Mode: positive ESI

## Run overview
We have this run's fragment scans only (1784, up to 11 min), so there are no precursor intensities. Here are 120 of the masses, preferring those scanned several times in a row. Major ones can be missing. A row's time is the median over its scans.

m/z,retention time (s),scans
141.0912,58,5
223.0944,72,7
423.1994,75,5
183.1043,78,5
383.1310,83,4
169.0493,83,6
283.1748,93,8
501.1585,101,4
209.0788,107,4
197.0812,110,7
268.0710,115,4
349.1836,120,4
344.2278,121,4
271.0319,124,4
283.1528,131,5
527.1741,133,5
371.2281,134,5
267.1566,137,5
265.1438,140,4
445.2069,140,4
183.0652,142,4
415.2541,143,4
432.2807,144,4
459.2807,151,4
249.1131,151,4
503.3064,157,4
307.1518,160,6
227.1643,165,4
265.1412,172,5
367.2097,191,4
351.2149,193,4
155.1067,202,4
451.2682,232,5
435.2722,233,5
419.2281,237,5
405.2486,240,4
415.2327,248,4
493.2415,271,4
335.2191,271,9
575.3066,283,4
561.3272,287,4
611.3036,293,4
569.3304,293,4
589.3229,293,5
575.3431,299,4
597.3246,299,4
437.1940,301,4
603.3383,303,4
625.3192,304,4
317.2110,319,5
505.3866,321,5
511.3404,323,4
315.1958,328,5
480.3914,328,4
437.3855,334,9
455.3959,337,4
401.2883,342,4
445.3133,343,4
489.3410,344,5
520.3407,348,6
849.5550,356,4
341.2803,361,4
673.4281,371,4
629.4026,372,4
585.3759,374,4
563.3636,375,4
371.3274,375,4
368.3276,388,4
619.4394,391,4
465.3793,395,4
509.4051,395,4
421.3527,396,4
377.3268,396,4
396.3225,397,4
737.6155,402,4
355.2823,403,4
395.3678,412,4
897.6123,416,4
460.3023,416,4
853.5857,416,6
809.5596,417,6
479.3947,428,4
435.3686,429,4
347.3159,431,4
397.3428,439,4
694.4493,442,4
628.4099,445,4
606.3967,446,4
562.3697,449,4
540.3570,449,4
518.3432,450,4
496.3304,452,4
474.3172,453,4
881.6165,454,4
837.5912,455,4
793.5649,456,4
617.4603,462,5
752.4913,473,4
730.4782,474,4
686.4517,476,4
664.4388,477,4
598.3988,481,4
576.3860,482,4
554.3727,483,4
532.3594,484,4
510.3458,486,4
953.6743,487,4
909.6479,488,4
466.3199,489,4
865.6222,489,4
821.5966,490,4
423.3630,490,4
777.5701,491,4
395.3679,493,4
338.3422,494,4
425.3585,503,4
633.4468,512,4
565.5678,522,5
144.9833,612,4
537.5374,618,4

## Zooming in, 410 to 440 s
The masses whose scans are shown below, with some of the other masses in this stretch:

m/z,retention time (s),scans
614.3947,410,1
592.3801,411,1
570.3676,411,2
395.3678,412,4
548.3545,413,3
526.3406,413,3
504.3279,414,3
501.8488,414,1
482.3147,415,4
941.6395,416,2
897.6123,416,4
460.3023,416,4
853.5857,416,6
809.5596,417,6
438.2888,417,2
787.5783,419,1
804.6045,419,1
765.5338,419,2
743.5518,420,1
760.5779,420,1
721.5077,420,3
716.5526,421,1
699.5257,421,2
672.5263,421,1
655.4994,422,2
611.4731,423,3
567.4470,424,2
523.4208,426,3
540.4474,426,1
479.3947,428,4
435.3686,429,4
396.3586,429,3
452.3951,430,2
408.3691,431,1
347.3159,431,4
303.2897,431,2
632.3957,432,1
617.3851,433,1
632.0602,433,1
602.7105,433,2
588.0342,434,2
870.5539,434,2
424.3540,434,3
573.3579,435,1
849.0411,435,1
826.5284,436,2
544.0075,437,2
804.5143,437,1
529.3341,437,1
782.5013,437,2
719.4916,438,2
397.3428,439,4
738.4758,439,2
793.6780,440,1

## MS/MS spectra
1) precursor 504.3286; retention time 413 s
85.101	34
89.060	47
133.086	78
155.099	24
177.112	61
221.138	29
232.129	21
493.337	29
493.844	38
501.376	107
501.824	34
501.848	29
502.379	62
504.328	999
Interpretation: Small ions: 133.086 C6H13O3+, 85.101 C6H13+.

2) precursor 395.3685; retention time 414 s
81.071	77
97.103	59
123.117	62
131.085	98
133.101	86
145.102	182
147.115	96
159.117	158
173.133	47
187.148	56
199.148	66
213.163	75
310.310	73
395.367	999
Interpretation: C29H47+; most likely C29H50O2 as [M+H-2H2O]+. No structure assigned.
Possible structures for C29H50O2 [M+H-2H2O]+ (probability):
10% Ikshusterol, CCC(CCC(C)C1CCC2C3C(O)C=C4CC(O)CCC4(C)C3CCC12C)C(C)C
90% other
Fragment ions:
81.071: C6H9+
123.117: C9H15+
131.085: C10H11+
133.101: C10H13+
159.117: C12H15+
173.133: C13H17+
187.148: C14H19+
199.148: C15H19+
213.163: C16H21+
395.367: C29H47+ precursor

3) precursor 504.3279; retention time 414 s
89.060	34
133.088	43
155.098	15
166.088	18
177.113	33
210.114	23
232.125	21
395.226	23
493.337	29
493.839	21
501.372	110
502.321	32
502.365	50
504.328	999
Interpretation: Small ions: 89.060 C4H9O2+.

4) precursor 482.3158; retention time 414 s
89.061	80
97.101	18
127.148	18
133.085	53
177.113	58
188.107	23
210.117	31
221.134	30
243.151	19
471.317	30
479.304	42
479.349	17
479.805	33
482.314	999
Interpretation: Small ions: 127.148 C9H19+, 97.101 C7H13+.

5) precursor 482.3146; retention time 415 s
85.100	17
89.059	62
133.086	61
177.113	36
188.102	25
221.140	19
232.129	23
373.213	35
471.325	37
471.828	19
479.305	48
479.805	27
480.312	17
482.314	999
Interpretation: Small ions: 133.086 C6H13O3+, 89.059 C4H9O2+, 85.100 C6H13+.

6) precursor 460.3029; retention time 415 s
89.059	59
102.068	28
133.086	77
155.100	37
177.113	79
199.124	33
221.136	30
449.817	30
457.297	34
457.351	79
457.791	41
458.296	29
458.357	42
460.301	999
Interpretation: Small ions: 133.086 C6H13O3+, 89.059 C4H9O2+.

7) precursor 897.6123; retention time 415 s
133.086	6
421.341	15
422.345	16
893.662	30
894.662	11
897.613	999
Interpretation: Best ion formula, uncertain: C44H90NaO16+. Another ion of the same compound would help confirm this.

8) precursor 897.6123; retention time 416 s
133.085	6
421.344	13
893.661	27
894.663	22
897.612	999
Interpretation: Best ion formula, uncertain: C44H90NaO16+. Another ion of the same compound would help confirm this.

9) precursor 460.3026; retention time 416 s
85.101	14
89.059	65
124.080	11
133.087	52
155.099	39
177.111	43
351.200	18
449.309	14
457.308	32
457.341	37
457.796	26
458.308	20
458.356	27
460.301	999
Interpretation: Small ions: 89.059 C4H9O2+, 85.101 C6H13+.

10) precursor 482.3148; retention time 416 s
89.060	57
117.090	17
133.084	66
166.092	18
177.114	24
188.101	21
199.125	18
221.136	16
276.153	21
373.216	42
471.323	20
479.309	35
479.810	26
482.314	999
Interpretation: Small ions: 89.060 C4H9O2+.

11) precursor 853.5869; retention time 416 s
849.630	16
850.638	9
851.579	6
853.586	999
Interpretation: Best ion formula, uncertain: C42H86NaO15+. Another ion of the same compound would help confirm this.

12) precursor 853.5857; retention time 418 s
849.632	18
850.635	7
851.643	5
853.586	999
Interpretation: Best ion formula, uncertain: C42H86NaO15+. Another ion of the same compound would help confirm this.

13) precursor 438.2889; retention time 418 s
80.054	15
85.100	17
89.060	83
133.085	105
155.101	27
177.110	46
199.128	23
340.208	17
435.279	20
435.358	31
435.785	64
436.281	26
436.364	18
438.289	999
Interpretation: Small ions: 89.060 C4H9O2+.

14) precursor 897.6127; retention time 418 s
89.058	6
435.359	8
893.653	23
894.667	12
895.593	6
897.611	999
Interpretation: Best ion formula, uncertain: C44H90NaO16+. Another ion of the same compound would help confirm this.

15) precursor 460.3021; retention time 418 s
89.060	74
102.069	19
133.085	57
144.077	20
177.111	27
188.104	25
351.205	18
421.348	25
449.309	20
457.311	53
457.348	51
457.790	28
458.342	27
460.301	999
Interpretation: Small ions: 144.077 C5H10N3O2+, 89.060 C4H9O2+.

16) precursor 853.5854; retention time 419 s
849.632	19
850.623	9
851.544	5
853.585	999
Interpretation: Best ion formula, uncertain: C42H86NaO15+. Another ion of the same compound would help confirm this.

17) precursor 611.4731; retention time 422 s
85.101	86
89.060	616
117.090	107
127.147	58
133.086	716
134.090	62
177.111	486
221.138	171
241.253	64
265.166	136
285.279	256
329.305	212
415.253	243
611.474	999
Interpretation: [M+H]+ of C32H66O10; probably CCCCCCCCCCCCCCOCCOCCOCCOCCOCCOCCOCCOCCOCCO or a near isomer.
Fragment ions:
85.101: C6H13+
89.060: C4H9O2+
117.090: C6H13O2+
127.147: C9H19+
133.086: C6H13O3+
177.111: C8H17O4+
221.138: C10H21O5+
285.279: C18H37O2+
329.305: C20H41O3+
415.253: C18H39O10+
611.474: C32H67O10+ precursor

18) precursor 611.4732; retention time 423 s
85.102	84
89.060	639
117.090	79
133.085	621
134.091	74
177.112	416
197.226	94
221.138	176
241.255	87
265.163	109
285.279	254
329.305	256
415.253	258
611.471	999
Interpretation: [M+H]+ of C32H66O10; probably CCCCCCCCCCCCCCOCCOCCOCCOCCOCCOCCOCCOCCOCCO or a near isomer.
Fragment ions:
85.102: C6H13+
89.060: C4H9O2+
117.090: C6H13O2+
133.085: C6H13O3+
177.112: C8H17O4+
197.226: C14H29+
221.138: C10H21O5+
265.163: C12H25O6+
285.279: C18H37O2+
329.305: C20H41O3+
415.253: C18H39O10+
611.471: C32H67O10+ precursor

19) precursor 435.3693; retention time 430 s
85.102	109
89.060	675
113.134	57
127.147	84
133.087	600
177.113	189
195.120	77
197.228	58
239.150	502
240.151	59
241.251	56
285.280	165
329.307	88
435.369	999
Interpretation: Best ion formula, uncertain: C24H51O6+. A better scan would help confirm this.
Possible structures for C24H50O6 [M+H]+ (probability):
24% CCCCCCCCCCCCCCOCCOCCOCCOCCOCCO
11% CCCCCCCCOCCOCCOCCOCCOCCOCCCCCC
65% other
Fragment ions:
241.251: C16H33O+
435.369: C24H51O6+ precursor

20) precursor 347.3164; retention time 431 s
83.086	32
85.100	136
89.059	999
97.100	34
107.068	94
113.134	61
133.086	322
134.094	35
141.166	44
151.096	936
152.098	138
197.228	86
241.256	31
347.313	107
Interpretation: C20H43O4+; most likely C20H42O4 as [M+H]+. No structure assigned. A better scan would help confirm this.
Possible structures for C20H42O4 [M+H]+ (probability):
34% 2-[2-(2-tetradecoxyethoxy)ethoxy]ethanol, CCCCCCCCCCCCCCOCCOCCOCCO
3% 2-[2-(2-tetradecan-5-yloxyethoxy)ethoxy]ethanol, CCCCCCCCCC(CCCC)OCCOCCOCCO
63% other
Fragment ions:
151.096: C6H15O4+
347.313: C20H43O4+ precursor

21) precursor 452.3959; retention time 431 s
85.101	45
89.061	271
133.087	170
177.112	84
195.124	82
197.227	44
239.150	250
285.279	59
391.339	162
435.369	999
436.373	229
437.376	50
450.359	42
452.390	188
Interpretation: Best ion formula, uncertain: C24H54NO6+. A better scan would help confirm this.

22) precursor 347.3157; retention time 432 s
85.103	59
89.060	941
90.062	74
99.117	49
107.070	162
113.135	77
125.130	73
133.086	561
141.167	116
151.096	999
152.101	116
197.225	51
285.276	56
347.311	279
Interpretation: [M+H]+ of C20H42O4; probably 2-[2-(2-tetradecoxyethoxy)ethoxy]ethanol, CCCCCCCCCCCCCCOCCOCCOCCO or a near isomer.
Fragment ions:
99.117: C7H15+
107.070: C4H11O3+
151.096: C6H15O4+
197.225: C14H29+
347.311: C20H43O4+ precursor

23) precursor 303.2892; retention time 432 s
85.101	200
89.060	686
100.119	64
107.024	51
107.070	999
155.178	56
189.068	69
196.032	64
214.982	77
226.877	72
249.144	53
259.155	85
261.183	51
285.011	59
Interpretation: Best ion formula, uncertain: C18H39O3+. A better scan would help confirm this.
Possible structures for C18H38O3 [M+H]+ (probability):
10% 2-(2-tetradecoxyethoxy)ethanol, CCCCCCCCCCCCCCOCCOCCO
6% 2-methoxy-3-tetradecoxypropan-1-ol, CCCCCCCCCCCCCCOCC(CO)OC
5% 2-(2-tetradecan-4-yloxyethoxy)ethanol, CCCCCCCCCCC(CCC)OCCOCCO
3% 2-(2-tetradecan-7-yloxyethoxy)ethanol, CCCCCCCC(CCCCCC)OCCOCCO
3% 2-[2-(8-ethyldodecan-6-yloxy)ethoxy]ethanol, CCCCCC(CC(CC)CCCC)OCCOCCO
73% other
Fragment ions:
85.101: C6H13+
107.070: C4H11O3+

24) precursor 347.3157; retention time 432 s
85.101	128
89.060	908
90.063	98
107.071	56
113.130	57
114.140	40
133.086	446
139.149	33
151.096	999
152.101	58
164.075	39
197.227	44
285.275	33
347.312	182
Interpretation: [M+H]+ of C20H42O4; probably 2-[2-(2-tetradecoxyethoxy)ethoxy]ethanol, CCCCCCCCCCCCCCOCCOCCOCCO or a near isomer.
Fragment ions:
85.101: C6H13+
107.071: C4H11O3+
151.096: C6H15O4+
197.227: C14H29+
347.312: C20H43O4+ precursor

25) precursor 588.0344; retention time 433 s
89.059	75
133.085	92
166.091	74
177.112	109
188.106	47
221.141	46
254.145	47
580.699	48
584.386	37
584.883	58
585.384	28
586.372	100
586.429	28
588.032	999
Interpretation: Small ions: 89.059 C4H9O2+.

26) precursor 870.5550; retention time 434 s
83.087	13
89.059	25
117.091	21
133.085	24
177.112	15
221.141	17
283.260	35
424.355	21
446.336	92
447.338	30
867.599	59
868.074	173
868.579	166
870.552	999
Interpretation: Small ions: 117.091 C6H13O2+, 89.059 C4H9O2+.

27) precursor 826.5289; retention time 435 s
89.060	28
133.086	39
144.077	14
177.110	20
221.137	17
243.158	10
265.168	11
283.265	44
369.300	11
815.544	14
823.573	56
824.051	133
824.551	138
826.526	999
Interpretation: Small ions: 133.086 C6H13O3+, 89.060 C4H9O2+.

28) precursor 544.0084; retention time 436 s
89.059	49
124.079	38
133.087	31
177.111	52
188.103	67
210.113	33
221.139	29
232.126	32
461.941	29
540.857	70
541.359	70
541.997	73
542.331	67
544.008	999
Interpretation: Small ions: 89.059 C4H9O2+.

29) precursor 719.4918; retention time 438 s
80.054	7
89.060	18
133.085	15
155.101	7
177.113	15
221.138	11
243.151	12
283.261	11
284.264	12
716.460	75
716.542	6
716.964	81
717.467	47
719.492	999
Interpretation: Best ion formula, uncertain: C36H72NaO12+.

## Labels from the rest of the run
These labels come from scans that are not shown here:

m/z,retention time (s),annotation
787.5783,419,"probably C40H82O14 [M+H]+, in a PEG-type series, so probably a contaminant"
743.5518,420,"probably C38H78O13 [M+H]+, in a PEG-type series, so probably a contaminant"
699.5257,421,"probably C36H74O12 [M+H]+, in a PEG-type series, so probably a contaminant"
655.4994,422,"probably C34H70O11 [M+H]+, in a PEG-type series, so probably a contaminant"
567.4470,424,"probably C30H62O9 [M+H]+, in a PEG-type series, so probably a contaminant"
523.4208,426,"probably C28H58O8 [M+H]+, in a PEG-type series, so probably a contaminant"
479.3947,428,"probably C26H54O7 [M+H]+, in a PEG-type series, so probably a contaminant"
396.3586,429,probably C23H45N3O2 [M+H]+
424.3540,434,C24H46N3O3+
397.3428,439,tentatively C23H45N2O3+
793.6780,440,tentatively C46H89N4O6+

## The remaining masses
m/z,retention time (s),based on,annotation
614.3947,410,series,"probably a PEG-type polymer or detergent, in a series with steps of C2H4O"
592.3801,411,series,"probably a PEG-type polymer or detergent, in a series with steps of C2H4O"
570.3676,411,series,"probably a PEG-type polymer or detergent, in a series with steps of C2H4O"
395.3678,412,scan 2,probably C29H50O2 [M+H-2H2O]+
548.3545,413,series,"probably a PEG-type polymer or detergent, in a series with steps of C2H4O"
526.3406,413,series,"probably a PEG-type polymer or detergent, in a series with steps of C2H4O"
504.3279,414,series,"probably a PEG-type polymer or detergent, in a series with steps of C2H4O"
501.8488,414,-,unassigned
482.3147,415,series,"probably a PEG-type polymer or detergent, in a series with steps of C2H4O"
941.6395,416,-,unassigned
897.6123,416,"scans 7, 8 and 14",tentatively C44H90NaO16+
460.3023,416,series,"probably a PEG-type polymer or detergent, in a series with steps of C2H4O"
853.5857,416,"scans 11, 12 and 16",tentatively C42H86NaO15+
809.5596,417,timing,"probably [M+Na]+ of the molecule that gives 787.5783 (C40H82O14), in a PEG-type series, so probably a contaminant"
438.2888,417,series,"probably a PEG-type polymer or detergent, in a series with steps of C2H4O"
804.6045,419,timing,"probably [M+NH4]+ of the molecule that gives 787.5783 (C40H82O14), in a PEG-type series, so probably a contaminant"
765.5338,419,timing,"probably [M+Na]+ of the molecule that gives 743.5518 (C38H78O13), in a PEG-type series, so probably a contaminant"
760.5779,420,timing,"probably [M+NH4]+ of the molecule that gives 743.5518 (C38H78O13), in a PEG-type series, so probably a contaminant"
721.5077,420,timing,"probably [M+Na]+ of the molecule that gives 699.5257 (C36H74O12), in a PEG-type series, so probably a contaminant"
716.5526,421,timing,"probably [M+NH4]+ of the molecule that gives 699.5257 (C36H74O12), in a PEG-type series, so probably a contaminant"
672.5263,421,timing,"probably [M+NH4]+ of the molecule that gives 655.4994 (C34H70O11), in a PEG-type series, so probably a contaminant"
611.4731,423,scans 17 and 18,"likely CCCCCCCCCCCCCCOCCOCCOCCOCCOCCOCCOCCOCCOCCO or an isomer, C32H66O10 [M+H]+, usually a lab contaminant"
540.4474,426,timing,"probably [M+NH4]+ of the molecule that gives 523.4208 (C28H58O8), in a PEG-type series, so probably a contaminant"
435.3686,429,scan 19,"tentatively C24H51O6+, in a PEG-type series, so probably a contaminant"
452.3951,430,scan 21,tentatively C24H54NO6+
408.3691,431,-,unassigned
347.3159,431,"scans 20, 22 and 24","likely 2-[2-(2-tetradecoxyethoxy)ethoxy]ethanol or an isomer, C20H42O4 [M+H]+, usually a lab contaminant"
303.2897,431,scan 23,tentatively C18H39O3+
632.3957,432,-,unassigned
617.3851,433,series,"probably a PEG-type polymer or detergent, in a series with steps of C2H4O"
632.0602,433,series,"probably a PEG-type polymer or detergent, in a series with steps of C2H4O"
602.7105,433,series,"probably a PEG-type polymer or detergent, in a series with steps of C2H4O"
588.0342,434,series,"probably a PEG-type polymer or detergent, in a series with steps of C2H4O"
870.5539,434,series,"probably a PEG-type polymer or detergent, in a series with steps of C2H4O"
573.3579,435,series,"probably a PEG-type polymer or detergent, in a series with steps of C2H4O"
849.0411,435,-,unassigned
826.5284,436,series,"probably a PEG-type polymer or detergent, in a series with steps of C2H4O"
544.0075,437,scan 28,unassigned
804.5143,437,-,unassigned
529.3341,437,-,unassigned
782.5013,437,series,"probably a PEG-type polymer or detergent, in a series with steps of C2H4O"
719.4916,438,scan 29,tentatively C36H72NaO12+
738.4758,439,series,"probably a PEG-type polymer or detergent, in a series with steps of C2H4O"

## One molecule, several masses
- At 419 s, 3 masses probably come from one molecule, C40H82O14, in a PEG-type series, so probably a contaminant: 787.5783 [M+H]+, 809.5596 [M+Na]+ and 804.6045 [M+NH4]+.
- At 420 s, 3 masses probably come from one molecule, C38H78O13, in a PEG-type series, so probably a contaminant: 743.5518 [M+H]+, 765.5338 [M+Na]+ and 760.5779 [M+NH4]+.
- At 421 s, 3 masses probably come from one molecule, C36H74O12, in a PEG-type series, so probably a contaminant: 699.5257 [M+H]+, 721.5077 [M+Na]+ and 716.5526 [M+NH4]+.
- At 422 s, 2 masses probably come from one molecule, C34H70O11, in a PEG-type series, so probably a contaminant: 655.4994 [M+H]+ and 672.5263 [M+NH4]+.
- At 426 s, 2 masses probably come from one molecule, C28H58O8, in a PEG-type series, so probably a contaminant: 523.4208 [M+H]+ and 540.4474 [M+NH4]+.